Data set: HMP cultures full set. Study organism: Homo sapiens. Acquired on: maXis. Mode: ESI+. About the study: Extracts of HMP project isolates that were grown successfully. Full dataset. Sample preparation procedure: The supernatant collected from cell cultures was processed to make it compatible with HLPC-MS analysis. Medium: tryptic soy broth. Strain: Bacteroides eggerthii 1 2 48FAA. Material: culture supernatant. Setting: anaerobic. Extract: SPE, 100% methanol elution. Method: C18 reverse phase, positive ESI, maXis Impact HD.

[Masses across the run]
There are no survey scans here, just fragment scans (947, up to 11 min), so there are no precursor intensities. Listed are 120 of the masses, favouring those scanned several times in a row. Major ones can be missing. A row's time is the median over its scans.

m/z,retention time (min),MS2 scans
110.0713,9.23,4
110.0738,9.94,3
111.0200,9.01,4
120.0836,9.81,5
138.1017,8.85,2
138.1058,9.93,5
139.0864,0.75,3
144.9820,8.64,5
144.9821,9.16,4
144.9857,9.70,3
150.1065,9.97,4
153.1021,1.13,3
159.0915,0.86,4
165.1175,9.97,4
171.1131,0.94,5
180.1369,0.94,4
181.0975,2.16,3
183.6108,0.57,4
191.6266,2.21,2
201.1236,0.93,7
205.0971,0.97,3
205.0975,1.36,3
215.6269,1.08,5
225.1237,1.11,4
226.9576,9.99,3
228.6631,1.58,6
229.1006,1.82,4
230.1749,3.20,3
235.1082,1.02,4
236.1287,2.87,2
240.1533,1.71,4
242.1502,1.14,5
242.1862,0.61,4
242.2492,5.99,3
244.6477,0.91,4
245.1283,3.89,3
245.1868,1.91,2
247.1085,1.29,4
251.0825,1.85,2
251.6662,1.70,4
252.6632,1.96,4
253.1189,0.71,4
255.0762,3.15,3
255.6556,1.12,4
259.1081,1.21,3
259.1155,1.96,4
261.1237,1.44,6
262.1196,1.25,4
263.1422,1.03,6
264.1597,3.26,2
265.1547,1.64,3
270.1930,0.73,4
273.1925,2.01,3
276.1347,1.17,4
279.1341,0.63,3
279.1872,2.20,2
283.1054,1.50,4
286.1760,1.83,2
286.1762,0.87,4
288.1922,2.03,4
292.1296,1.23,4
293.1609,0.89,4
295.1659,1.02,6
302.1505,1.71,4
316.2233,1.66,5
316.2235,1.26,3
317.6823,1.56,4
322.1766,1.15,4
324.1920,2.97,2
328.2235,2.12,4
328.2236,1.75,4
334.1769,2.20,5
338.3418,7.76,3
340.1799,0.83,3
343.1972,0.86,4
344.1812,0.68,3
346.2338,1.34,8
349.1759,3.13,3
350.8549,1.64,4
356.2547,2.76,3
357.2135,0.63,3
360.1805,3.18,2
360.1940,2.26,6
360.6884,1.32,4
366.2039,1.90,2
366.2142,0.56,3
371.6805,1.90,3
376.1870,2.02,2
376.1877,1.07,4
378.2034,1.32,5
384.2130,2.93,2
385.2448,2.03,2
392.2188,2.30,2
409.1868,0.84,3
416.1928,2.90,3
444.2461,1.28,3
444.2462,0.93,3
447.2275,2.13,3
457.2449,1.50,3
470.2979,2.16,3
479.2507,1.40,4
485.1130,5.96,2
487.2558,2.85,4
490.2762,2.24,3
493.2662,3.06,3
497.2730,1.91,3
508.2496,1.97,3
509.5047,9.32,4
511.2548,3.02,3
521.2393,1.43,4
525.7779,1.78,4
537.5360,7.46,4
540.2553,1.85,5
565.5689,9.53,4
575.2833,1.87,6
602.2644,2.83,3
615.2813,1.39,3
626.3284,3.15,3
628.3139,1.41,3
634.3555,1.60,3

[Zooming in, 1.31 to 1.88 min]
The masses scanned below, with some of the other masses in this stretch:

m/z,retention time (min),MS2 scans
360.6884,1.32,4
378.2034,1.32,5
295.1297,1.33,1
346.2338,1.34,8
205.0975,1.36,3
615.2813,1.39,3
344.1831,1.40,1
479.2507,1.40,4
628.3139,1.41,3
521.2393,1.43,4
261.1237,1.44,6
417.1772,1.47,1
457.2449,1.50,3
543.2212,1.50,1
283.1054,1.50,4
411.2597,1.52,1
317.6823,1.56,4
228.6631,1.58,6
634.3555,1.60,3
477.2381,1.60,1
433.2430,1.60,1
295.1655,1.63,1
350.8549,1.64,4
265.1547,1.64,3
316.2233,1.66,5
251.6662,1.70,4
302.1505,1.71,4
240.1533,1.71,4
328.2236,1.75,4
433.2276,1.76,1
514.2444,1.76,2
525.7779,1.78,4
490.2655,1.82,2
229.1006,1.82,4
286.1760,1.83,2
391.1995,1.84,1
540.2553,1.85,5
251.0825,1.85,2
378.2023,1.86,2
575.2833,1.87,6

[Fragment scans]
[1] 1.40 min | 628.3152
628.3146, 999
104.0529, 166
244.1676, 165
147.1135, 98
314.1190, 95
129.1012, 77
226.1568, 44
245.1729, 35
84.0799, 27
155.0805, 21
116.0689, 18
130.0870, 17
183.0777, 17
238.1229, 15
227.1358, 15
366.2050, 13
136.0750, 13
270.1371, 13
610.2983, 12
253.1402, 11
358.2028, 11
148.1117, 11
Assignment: Likely formula C27H45N7O8S ([M+H]+, ion C27H46N7O8S+). (p = 0.93). Likely class: Polypeptides.
Ranked candidates for C27H45N7O8S [M+H]+:
- CSCCC(NC(=O)C(C)NC(=O)C1CCC(=O)N1)C(=O)NC(C)C(=O)N1CCCC1C(=O)NC(CCCCN)C(=O)O (in silico), p=0.20
- none of these, p=0.80
Assigned peaks:
- 84.0799 = C5H10N+
- 104.0529 = C4H10NS+
- 129.1012 = C6H13N2O+
- 130.0870 = C6H12NO2+
- 136.0750 = C8H10NO+
- 147.1135 = C6H15N2O2+
- 148.1117 = C10H14N+
- 155.0805 = C7H11N2O2+
- 226.1568 = C16H20N+
- 227.1358 = C6H19N4O5+
- 610.2983 = C27H44N7O7S+ (H2O lost)
- 628.3146 = C27H46N7O8S+ (precursor)

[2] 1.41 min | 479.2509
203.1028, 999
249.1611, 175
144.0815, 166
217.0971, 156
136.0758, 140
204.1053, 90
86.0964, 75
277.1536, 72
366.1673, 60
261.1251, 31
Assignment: Likely formula C23H34N4O7 ([M+H]+, ion C23H35N4O7+). (p = 0.98). Likely class: Polypeptides.
Ranked candidates for C23H34N4O7 [M+H]+:
- CCC(C)C(N)C(=O)NC(Cc1ccc(O)cc1)C(=O)N1CCCC1C(=O)NC(CO)C(=O)O (in silico), p=0.09
- CC(C)CC(N)C(=O)NC(Cc1ccc(O)cc1)C(=O)N1CCCC1C(=O)NC(CO)C(=O)O (in silico), p=0.03
- none of these, p=0.88
Assigned peaks:
- 86.0964 = C5H12N+
- 136.0758 = C8H10NO+
- 144.0815 = C10H10N+
- 203.1028 = C8H15N2O4+
- 217.0971 = C12H13N2O2+
- 249.1611 = C19H21+
- 277.1536 = C15H21N2O3+

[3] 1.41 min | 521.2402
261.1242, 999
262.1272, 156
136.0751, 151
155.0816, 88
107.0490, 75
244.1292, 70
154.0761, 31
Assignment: Ion formula C28H33N4O6+; adduct and structure open. (p = 1.00). Likely class: Carboxylic acids and derivatives.
Assigned peaks:
- 107.0490 = C7H7O+
- 136.0751 = C8H10NO+
- 155.0816 = C7H11N2O2+
- 244.1292 = C10H18N3O4+
- 261.1242 = C14H17N2O3+

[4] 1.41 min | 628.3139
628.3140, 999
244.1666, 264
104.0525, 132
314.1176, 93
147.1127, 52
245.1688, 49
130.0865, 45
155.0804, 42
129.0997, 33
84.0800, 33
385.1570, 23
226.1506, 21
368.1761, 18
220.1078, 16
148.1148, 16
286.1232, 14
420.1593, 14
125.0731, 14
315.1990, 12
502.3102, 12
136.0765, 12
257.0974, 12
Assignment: Likely formula C27H45N7O8S ([M+H]+, ion C27H46N7O8S+). (p = 0.93). Likely class: Polypeptides.
Ranked candidates for C27H45N7O8S [M+H]+:
- CSCCC(NC(=O)C(C)NC(=O)C1CCC(=O)N1)C(=O)NC(C)C(=O)N1CCCC1C(=O)NC(CCCCN)C(=O)O (in silico), p=0.20
- none of these, p=0.80
Assigned peaks:
- 84.0800 = C5H10N+
- 104.0525 = C4H10NS+
- 130.0865 = C6H12NO2+
- 136.0765 = C8H10NO+
- 147.1127 = C6H15N2O2+
- 155.0804 = C7H11N2O2+
- 220.1078 = C11H14N3O2+
- 226.1506 = C6H20N5O4+
- 385.1570 = C17H25N2O8+
- 628.3140 = C27H46N7O8S+ (precursor)

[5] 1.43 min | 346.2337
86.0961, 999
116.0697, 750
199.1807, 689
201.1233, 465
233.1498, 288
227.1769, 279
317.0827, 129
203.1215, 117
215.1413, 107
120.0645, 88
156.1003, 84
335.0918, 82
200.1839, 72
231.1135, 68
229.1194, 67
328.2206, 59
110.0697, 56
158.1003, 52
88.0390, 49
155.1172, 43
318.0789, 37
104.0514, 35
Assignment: Likely formula C16H31N3O5 ([M+H]+, ion C16H32N3O5+). (p = 0.94).
Assigned peaks:
- 86.0961 = C5H12N+
- 88.0390 = C3H6NO2+
- 116.0697 = C5H10NO2+
- 120.0645 = C4H10NO3+
- 155.1172 = C8H15N2O+
- 156.1003 = C8H14NO2+
- 199.1807 = C11H23N2O+
- 201.1233 = C9H17N2O3+
- 233.1498 = C10H21N2O4+
- 328.2206 = C16H30N3O4+ (H2O lost)

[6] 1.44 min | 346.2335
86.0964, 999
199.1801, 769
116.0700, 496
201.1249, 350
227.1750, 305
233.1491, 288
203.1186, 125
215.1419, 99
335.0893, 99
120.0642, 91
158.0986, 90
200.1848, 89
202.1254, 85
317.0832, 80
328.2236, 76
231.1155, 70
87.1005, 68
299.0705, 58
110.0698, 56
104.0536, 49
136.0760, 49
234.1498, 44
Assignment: Likely formula C16H31N3O5 ([M+H]+, ion C16H32N3O5+). (p = 0.94). Likely class: Polypeptides.
Assigned peaks:
- 86.0964 = C5H12N+
- 110.0698 = C5H8N3+
- 116.0700 = C5H10NO2+
- 120.0642 = C4H10NO3+
- 136.0760 = C8H10NO+
- 199.1801 = C11H23N2O+
- 215.1419 = C15H19O+
- 227.1750 = C12H23N2O2+
- 233.1491 = C10H21N2O4+
- 328.2236 = C16H30N3O4+ (H2O lost)

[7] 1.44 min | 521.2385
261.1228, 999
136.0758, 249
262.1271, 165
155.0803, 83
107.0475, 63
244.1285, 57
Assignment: Ion formula C28H33N4O6+; adduct and structure open. (p = 1.00).
Assigned peaks:
- 136.0758 = C8H10NO+
- 155.0803 = C7H11N2O2+
- 244.1285 = C10H18N3O4+
- 261.1228 = C14H17N2O3+

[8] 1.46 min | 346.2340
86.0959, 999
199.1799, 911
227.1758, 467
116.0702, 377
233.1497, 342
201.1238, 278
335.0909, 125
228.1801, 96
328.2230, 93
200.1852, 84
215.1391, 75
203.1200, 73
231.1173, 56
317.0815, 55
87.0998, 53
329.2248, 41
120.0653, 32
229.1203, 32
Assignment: Likely formula C16H31N3O5 ([M+H]+, ion C16H32N3O5+). (p = 0.94). Likely class: Polypeptides.
Assigned peaks:
- 86.0959 = C5H12N+
- 116.0702 = C5H10NO2+
- 199.1799 = C11H23N2O+
- 201.1238 = C9H17N2O3+
- 215.1391 = C10H19N2O3+
- 227.1758 = C12H23N2O2+
- 233.1497 = C10H21N2O4+
- 328.2230 = C16H30N3O4+ (H2O lost)

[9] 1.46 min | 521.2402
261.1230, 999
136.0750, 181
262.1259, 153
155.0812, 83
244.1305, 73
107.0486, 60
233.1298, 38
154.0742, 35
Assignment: Ion formula C28H33N4O6+; adduct and structure open. (p = 1.00). Likely class: Carboxylic acids and derivatives.
Assigned peaks:
- 107.0486 = C7H7O+
- 136.0750 = C8H10NO+
- 155.0812 = C7H11N2O2+
- 261.1230 = C14H17N2O3+

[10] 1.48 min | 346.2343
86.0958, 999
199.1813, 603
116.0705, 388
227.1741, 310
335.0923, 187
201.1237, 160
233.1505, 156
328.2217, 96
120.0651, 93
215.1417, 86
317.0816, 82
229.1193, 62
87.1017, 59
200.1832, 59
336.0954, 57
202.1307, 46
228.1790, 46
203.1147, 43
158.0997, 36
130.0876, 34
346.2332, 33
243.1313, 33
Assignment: Likely formula C16H31N3O5 ([M+H]+, ion C16H32N3O5+). (p = 0.95).
Assigned peaks:
- 86.0958 = C5H12N+
- 116.0705 = C5H10NO2+
- 199.1813 = C11H23N2O+
- 201.1237 = C9H17N2O3+
- 215.1417 = C15H19O+
- 227.1741 = C12H23N2O2+
- 229.1193 = C10H17N2O4+
- 233.1505 = C10H21N2O4+
- 328.2217 = C16H30N3O4+ (H2O lost)
- 346.2332 = C16H32N3O5+ (precursor)

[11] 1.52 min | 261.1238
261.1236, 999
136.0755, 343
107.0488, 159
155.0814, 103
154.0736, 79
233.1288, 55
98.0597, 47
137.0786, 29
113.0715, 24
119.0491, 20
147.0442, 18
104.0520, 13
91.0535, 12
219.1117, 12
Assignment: Level 3: C14H16N2O3 | [M+H]+ | cyclo(tyrosyl-prolyl) or isomer | C1(O)=NC(Cc2ccc(O)cc2)C(=O)N2CCCC12.
Assigned peaks:
- 91.0535 = C7H7+
- 98.0597 = C5H8NO+
- 107.0488 = C7H7O+
- 113.0715 = C5H9N2O+
- 119.0491 = C8H7O+
- 136.0755 = C8H10NO+
- 147.0442 = C9H7O2+
- 154.0736 = C7H10N2O2+•
- 155.0814 = C7H11N2O2+
- 233.1288 = C13H17N2O2+ (CO lost)
- 261.1236 = C14H17N2O3+ (precursor)

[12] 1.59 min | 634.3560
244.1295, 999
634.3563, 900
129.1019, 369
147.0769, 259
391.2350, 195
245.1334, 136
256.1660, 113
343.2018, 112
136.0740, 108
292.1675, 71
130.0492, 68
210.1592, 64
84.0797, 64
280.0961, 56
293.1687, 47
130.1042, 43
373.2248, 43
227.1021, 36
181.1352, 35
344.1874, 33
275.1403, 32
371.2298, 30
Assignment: Likely formula C30H47N7O8 ([M+H]+, ion C30H48N7O8+). (p = 0.98). Likely class: Carboxylic acids and derivatives.
Ranked candidates for C30H47N7O8 [M+H]+:
- CC(C)C(NC(=O)C(CCCCN)NC(=O)C(N)Cc1ccc(O)cc1)C(=O)N1CCCC1C(=O)NC(CCC(N)=O)C(=O)O (in silico), p=0.21
- CC(C)C(NC(=O)C(Cc1ccc(O)cc1)NC(=O)C(N)CCCCN)C(=O)N1CCCC1C(=O)NC(CCC(N)=O)C(=O)O (in silico), p=0.04
- none of these, p=0.75
Assigned peaks:
- 84.0797 = C5H10N+
- 129.1019 = C6H13N2O+
- 130.0492 = C5H8NO3+
- 136.0740 = C6H8N4+•
- 147.0769 = C5H11N2O3+
- 210.1592 = C11H20N3O+
- 256.1660 = C12H22N3O3+
- 280.0961 = C17H14NO3+
- 292.1675 = C20H22NO+
- 293.1687 = C12H25N2O6+
- 343.2018 = C20H27N2O3+
- 373.2248 = C20H29N4O3+
- 634.3563 = C30H48N7O8+ (precursor)

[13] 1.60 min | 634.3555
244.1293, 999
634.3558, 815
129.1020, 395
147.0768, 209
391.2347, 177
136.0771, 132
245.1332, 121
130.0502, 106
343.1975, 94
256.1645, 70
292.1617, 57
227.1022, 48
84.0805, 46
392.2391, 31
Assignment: Likely formula C30H47N7O8 ([M+H]+, ion C30H48N7O8+). (p = 0.98). Likely class: Carboxylic acids and derivatives.
Ranked candidates for C30H47N7O8 [M+H]+:
- CC(C)C(NC(=O)C(CCCCN)NC(=O)C(N)Cc1ccc(O)cc1)C(=O)N1CCCC1C(=O)NC(CCC(N)=O)C(=O)O (in silico), p=0.21
- CC(C)C(NC(=O)C(Cc1ccc(O)cc1)NC(=O)C(N)CCCCN)C(=O)N1CCCC1C(=O)NC(CCC(N)=O)C(=O)O (in silico), p=0.04
- none of these, p=0.75
Assigned peaks:
- 84.0805 = C5H10N+
- 129.1020 = C6H13N2O+
- 130.0502 = C5H8NO3+
- 147.0768 = C5H11N2O3+
- 256.1645 = C12H22N3O3+
- 292.1617 = C10H22N5O5+
- 343.1975 = C15H27N4O5+
- 634.3558 = C30H48N7O8+ (precursor)

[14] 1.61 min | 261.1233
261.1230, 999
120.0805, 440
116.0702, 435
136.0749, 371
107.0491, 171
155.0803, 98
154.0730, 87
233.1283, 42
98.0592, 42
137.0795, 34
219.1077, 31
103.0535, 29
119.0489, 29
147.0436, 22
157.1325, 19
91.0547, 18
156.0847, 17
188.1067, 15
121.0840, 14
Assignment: Ion formula C14H17N2O3+; adduct and structure open. (p = 1.00). Likely class: Carboxylic acids and derivatives.
Assigned peaks:
- 91.0547 = C7H7+
- 98.0592 = C5H8NO+
- 103.0535 = C8H7+
- 107.0491 = C7H7O+
- 116.0702 = C5H10NO2+
- 119.0489 = C8H7O+
- 136.0749 = C8H10NO+
- 147.0436 = C9H7O2+
- 154.0730 = C7H10N2O2+•
- 155.0803 = C7H11N2O2+
- 233.1283 = C13H17N2O2+ (CO lost)
- 261.1230 = C14H17N2O3+ (precursor)

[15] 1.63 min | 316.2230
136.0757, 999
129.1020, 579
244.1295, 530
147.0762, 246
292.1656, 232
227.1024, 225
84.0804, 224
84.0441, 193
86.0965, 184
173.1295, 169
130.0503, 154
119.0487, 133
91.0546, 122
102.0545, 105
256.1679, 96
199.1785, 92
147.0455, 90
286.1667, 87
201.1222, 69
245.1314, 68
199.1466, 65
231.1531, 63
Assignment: Likely formula C15H29N3O4 ([M+H]+, ion C15H30N3O4+). (p = 0.93).
Assigned peaks:
- 84.0441 = C4H6NO+
- 84.0804 = C5H10N+
- 86.0965 = C5H12N+
- 91.0546 = C7H7+
- 102.0545 = C4H8NO2+
- 119.0487 = C8H7O+
- 129.1020 = C6H13N2O+
- 130.0503 = C5H8NO3+
- 136.0757 = C8H10NO+
- 147.0762 = C5H11N2O3+
- 199.1785 = C11H23N2O+
- 201.1222 = C9H17N2O3+
- 244.1295 = C10H18N3O4+ (C5H12 lost)

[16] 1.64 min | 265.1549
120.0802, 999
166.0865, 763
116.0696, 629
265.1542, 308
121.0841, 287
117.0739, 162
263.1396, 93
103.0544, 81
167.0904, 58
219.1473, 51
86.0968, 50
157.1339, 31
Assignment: Likely formula C14H20N2O3 ([M+H]+, ion C14H21N2O3+). (p = 0.97). Likely class: Carboxylic acids and derivatives.
Assigned peaks:
- 86.0968 = C5H12N+
- 103.0544 = C8H7+
- 116.0696 = C5H10NO2+
- 166.0865 = C9H12NO2+ (C5H9NO lost)
- 219.1473 = C13H19N2O+ (CH2O2 lost)
- 265.1542 = C14H21N2O3+ (precursor)

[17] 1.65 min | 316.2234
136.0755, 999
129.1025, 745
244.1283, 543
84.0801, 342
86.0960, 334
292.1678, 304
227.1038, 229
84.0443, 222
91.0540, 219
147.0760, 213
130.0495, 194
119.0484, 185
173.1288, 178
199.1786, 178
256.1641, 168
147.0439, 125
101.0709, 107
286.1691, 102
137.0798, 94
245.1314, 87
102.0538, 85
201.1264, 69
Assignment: Likely formula C15H29N3O4 ([M+H]+, ion C15H30N3O4+). (p = 0.93).
Assigned peaks:
- 84.0443 = C4H6NO+
- 84.0801 = C5H10N+
- 86.0960 = C5H12N+
- 91.0540 = C7H7+
- 101.0709 = C4H9N2O+
- 102.0538 = C4H8NO2+
- 119.0484 = C8H7O+
- 129.1025 = C6H13N2O+
- 130.0495 = C5H8NO3+
- 136.0755 = C8H10NO+
- 147.0439 = C9H7O2+
- 147.0760 = C5H11N2O3+
- 173.1288 = C8H17N2O2+
- 199.1786 = C11H23N2O+
- 201.1264 = C14H17O+
- 244.1283 = C10H18N3O4+ (C5H12 lost)
- 256.1641 = C12H22N3O3+ (C3H8O lost)

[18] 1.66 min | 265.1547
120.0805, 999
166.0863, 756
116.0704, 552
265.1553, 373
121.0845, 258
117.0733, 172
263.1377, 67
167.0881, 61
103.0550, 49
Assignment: Likely formula C14H20N2O3 ([M+H]+, ion C14H21N2O3+). (p = 0.97). Likely class: Carboxylic acids and derivatives.
Assigned peaks:
- 103.0550 = C8H7+
- 116.0704 = C5H10NO2+
- 166.0863 = C9H12NO2+ (C5H9NO lost)
- 265.1553 = C14H21N2O3+ (precursor)

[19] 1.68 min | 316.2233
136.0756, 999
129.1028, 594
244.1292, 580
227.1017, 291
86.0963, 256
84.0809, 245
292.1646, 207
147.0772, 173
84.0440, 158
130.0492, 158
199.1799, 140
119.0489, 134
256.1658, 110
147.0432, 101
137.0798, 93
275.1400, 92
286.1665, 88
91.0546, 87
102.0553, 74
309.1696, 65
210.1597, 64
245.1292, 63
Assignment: Likely formula C15H29N3O4 ([M+H]+, ion C15H30N3O4+). (p = 0.93).
Assigned peaks:
- 84.0440 = C4H6NO+
- 84.0809 = C5H10N+
- 86.0963 = C5H12N+
- 91.0546 = C7H7+
- 102.0553 = C4H8NO2+
- 119.0489 = C8H7O+
- 129.1028 = C6H13N2O+
- 130.0492 = C5H8NO3+
- 136.0756 = C8H10NO+
- 147.0432 = C9H7O2+
- 147.0772 = C5H11N2O3+
- 199.1799 = C11H23N2O+
- 210.1597 = C11H20N3O+
- 244.1292 = C10H18N3O4+ (C5H12 lost)
- 256.1658 = C12H22N3O3+ (C3H8O lost)

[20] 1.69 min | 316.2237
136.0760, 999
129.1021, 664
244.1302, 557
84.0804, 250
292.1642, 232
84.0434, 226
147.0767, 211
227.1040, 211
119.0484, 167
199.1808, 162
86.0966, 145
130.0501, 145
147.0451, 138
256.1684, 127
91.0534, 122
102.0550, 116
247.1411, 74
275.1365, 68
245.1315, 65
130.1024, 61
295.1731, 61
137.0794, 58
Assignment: Likely formula C15H29N3O4 ([M+H]+, ion C15H30N3O4+). (p = 0.93).
Assigned peaks:
- 84.0434 = C4H6NO+
- 84.0804 = C5H10N+
- 86.0966 = C5H12N+
- 91.0534 = C7H7+
- 102.0550 = C4H8NO2+
- 119.0484 = C8H7O+
- 129.1021 = C6H13N2O+
- 130.0501 = C5H8NO3+
- 136.0760 = C8H10NO+
- 147.0767 = C5H11N2O3+
- 199.1808 = C11H23N2O+
- 244.1302 = C10H18N3O4+ (C5H12 lost)

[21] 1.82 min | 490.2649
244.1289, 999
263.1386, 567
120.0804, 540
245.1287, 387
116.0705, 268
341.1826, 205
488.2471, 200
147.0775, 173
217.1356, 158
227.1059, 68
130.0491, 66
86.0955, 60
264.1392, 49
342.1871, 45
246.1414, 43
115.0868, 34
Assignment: Tentative composition C24H36N5O6+. (p = 0.51).
Assigned peaks:
- 86.0955 = C5H12N+
- 116.0705 = C5H10NO2+
- 130.0491 = C5H8NO3+
- 147.0775 = C8H9N3+•
- 227.1059 = C15H15O2+
- 244.1289 = C10H18N3O4+
- 245.1287 = C14H17N2O2+
- 263.1386 = C14H19N2O3+

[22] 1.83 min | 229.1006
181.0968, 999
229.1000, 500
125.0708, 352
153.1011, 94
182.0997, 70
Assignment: Tentatively cyclo(methionylpropyl), CSCCC1NC(=O)C2CCCN2C1=O or a related isomer (C10H16N2O2S, [M+H]+). (p = 0.60).
Assigned peaks:
- 125.0708 = C6H9N2O+
- 153.1011 = C8H13N2O+ (C2H4OS lost)
- 181.0968 = C9H13N2O2+ (CH4S lost)
- 229.1000 = C10H17N2O2S+ (precursor)

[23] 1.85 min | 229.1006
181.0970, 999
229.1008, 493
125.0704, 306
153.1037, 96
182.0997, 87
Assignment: Tentatively cyclo(methionylpropyl), CSCCC1NC(=O)C2CCCN2C1=O or a related isomer (C10H16N2O2S, [M+H]+). (p = 0.60).
Assigned peaks:
- 125.0704 = C6H9N2O+
- 181.0970 = C9H13N2O2+ (CH4S lost)
- 229.1008 = C10H17N2O2S+ (precursor)

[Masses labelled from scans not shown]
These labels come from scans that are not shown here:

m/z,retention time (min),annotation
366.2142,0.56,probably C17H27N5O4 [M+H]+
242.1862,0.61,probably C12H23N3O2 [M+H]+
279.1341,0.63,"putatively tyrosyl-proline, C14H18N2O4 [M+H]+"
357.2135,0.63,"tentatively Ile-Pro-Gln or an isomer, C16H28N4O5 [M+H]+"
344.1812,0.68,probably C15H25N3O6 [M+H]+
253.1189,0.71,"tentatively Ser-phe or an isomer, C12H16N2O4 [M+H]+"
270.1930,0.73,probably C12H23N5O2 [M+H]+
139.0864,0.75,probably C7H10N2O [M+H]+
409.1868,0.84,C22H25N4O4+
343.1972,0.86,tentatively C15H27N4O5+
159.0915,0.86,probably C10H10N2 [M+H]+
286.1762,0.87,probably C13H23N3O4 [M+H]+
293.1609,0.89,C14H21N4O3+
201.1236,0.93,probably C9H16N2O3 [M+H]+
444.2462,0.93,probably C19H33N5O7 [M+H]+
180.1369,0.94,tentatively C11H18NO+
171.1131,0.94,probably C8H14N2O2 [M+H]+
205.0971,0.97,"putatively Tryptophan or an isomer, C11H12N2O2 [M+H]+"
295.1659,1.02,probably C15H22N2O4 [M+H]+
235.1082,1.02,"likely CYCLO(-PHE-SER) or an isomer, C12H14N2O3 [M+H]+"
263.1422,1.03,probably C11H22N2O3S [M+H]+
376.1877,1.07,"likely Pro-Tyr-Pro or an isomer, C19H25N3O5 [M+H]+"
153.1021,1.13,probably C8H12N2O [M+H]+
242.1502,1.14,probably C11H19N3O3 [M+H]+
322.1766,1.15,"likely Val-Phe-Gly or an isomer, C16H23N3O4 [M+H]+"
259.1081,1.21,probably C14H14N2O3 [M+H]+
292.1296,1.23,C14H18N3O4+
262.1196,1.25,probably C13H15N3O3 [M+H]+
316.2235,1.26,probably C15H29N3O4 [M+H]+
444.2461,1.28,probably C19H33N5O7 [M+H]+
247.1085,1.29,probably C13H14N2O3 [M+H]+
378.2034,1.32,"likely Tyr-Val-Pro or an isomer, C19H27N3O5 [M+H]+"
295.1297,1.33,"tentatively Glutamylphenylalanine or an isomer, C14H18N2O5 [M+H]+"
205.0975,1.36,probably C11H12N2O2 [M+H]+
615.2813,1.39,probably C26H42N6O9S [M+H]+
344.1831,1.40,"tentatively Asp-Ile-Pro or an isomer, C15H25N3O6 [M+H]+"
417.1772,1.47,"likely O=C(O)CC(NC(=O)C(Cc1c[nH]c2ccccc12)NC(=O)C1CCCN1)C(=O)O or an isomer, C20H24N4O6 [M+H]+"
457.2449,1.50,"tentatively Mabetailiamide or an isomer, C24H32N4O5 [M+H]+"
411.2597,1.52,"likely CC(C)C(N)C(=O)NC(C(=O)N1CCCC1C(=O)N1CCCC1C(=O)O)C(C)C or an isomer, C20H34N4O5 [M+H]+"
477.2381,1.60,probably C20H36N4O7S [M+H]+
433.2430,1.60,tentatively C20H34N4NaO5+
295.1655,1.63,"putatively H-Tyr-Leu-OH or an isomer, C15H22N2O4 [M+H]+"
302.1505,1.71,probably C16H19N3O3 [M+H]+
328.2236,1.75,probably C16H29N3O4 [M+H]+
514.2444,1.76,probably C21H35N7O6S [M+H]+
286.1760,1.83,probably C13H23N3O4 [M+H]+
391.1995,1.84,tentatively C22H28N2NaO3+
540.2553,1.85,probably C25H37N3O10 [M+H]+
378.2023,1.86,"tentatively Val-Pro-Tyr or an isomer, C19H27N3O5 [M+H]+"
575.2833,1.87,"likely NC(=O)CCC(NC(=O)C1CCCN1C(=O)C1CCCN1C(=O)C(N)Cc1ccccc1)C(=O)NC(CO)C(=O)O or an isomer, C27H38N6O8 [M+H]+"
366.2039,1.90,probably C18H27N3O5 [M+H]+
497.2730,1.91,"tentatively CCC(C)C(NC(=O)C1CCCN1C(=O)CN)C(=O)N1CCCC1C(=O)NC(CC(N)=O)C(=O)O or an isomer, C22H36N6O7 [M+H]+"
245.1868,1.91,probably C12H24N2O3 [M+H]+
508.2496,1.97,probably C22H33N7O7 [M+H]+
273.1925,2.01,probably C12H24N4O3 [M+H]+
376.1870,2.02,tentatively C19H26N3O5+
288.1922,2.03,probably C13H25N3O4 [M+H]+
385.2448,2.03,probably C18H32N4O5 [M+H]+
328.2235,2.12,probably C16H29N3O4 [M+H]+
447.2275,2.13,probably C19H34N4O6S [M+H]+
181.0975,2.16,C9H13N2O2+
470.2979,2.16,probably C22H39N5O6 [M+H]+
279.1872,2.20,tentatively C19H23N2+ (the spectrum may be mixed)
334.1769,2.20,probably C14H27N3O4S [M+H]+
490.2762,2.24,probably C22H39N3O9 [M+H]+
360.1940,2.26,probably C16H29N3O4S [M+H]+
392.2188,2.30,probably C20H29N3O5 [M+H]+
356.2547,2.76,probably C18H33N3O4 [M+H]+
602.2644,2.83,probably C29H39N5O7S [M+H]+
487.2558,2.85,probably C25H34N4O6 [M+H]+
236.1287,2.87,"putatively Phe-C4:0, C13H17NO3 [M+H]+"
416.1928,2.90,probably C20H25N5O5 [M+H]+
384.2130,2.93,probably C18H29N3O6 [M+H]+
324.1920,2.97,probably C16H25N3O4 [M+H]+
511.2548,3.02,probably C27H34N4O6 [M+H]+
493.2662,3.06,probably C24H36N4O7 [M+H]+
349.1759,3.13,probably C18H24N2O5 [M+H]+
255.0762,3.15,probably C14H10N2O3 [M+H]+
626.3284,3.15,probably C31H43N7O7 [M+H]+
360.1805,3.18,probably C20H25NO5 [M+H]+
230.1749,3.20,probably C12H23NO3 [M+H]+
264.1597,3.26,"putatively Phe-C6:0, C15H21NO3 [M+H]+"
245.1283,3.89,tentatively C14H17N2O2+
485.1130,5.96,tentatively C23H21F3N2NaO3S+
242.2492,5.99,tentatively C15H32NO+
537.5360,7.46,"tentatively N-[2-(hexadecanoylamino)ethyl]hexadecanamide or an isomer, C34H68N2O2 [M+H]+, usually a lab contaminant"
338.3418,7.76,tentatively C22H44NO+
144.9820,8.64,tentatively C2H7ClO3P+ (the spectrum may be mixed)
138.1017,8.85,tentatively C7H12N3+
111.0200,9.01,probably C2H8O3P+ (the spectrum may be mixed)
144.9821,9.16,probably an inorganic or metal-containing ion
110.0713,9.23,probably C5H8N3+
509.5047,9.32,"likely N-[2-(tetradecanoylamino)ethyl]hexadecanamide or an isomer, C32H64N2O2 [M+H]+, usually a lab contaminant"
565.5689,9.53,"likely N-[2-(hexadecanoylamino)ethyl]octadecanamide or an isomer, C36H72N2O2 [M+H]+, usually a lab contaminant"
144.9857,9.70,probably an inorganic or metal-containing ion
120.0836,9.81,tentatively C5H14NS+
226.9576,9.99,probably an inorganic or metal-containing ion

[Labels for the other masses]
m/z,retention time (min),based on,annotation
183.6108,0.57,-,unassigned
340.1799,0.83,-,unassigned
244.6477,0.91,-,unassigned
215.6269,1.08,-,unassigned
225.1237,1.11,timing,probably [M+H-NH3]+ of the molecule that gives 242.1502 (C11H19N3O3)
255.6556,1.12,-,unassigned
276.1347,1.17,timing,probably [M+NH4]+ of the molecule that gives 259.1081 (C14H14N2O3)
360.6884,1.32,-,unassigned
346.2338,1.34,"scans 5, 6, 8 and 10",probably C16H31N3O5 [M+H]+
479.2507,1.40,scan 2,probably C23H34N4O7 [M+H]+
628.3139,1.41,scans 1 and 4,probably C27H45N7O8S [M+H]+
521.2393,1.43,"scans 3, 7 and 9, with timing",probably [2M+H]+ of the molecule that gives 261.1237 (tentatively cyclo(tyrosyl-prolyl) or an isomer)
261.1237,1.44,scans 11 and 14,"tentatively cyclo(tyrosyl-prolyl) or an isomer, C14H16N2O3 [M+H]+"
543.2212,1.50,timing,probably [2M+Na]+ of the molecule that gives 261.1237 (tentatively cyclo(tyrosyl-prolyl) or an isomer)
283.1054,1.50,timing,probably [M+Na]+ of the molecule that gives 261.1237 (tentatively cyclo(tyrosyl-prolyl) or an isomer)
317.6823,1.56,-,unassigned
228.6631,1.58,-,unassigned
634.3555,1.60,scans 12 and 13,probably C30H47N7O8 [M+H]+
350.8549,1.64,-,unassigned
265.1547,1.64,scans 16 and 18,probably C14H20N2O3 [M+H]+
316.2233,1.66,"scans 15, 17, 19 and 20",probably C15H29N3O4 [M+H]+
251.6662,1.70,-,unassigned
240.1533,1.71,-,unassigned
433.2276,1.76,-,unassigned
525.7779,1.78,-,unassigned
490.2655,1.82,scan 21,tentatively C24H36N5O6+
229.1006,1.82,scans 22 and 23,"tentatively cyclo(methionylpropyl) or an isomer, C10H16N2O2S [M+H]+"
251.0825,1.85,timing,probably [M+Na]+ of the molecule that gives 229.1006 (tentatively cyclo(methionylpropyl) or an isomer)
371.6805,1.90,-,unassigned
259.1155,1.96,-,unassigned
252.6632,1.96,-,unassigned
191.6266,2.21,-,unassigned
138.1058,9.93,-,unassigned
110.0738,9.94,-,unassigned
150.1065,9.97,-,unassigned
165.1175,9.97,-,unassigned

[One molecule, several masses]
- At 1.14 min, 2 masses probably come from one molecule, C11H19N3O3: 242.1502 [M+H]+ and 225.1237 [M+H-NH3]+.
- At 1.21 min, 2 masses probably come from one molecule, C14H14N2O3: 259.1081 [M+H]+ and 276.1347 [M+NH4]+.
- At 1.44 min, 4 masses probably come from one molecule, tentatively cyclo(tyrosyl-prolyl) or an isomer (C14H16N2O3): 261.1237 [M+H]+, 283.1054 [M+Na]+, 521.2393 [2M+H]+ and 543.2212 [2M+Na]+.
- At 1.82 min, 2 masses probably come from one molecule, tentatively cyclo(methionylpropyl) or an isomer (C10H16N2O2S): 229.1006 [M+H]+ and 251.0825 [M+Na]+.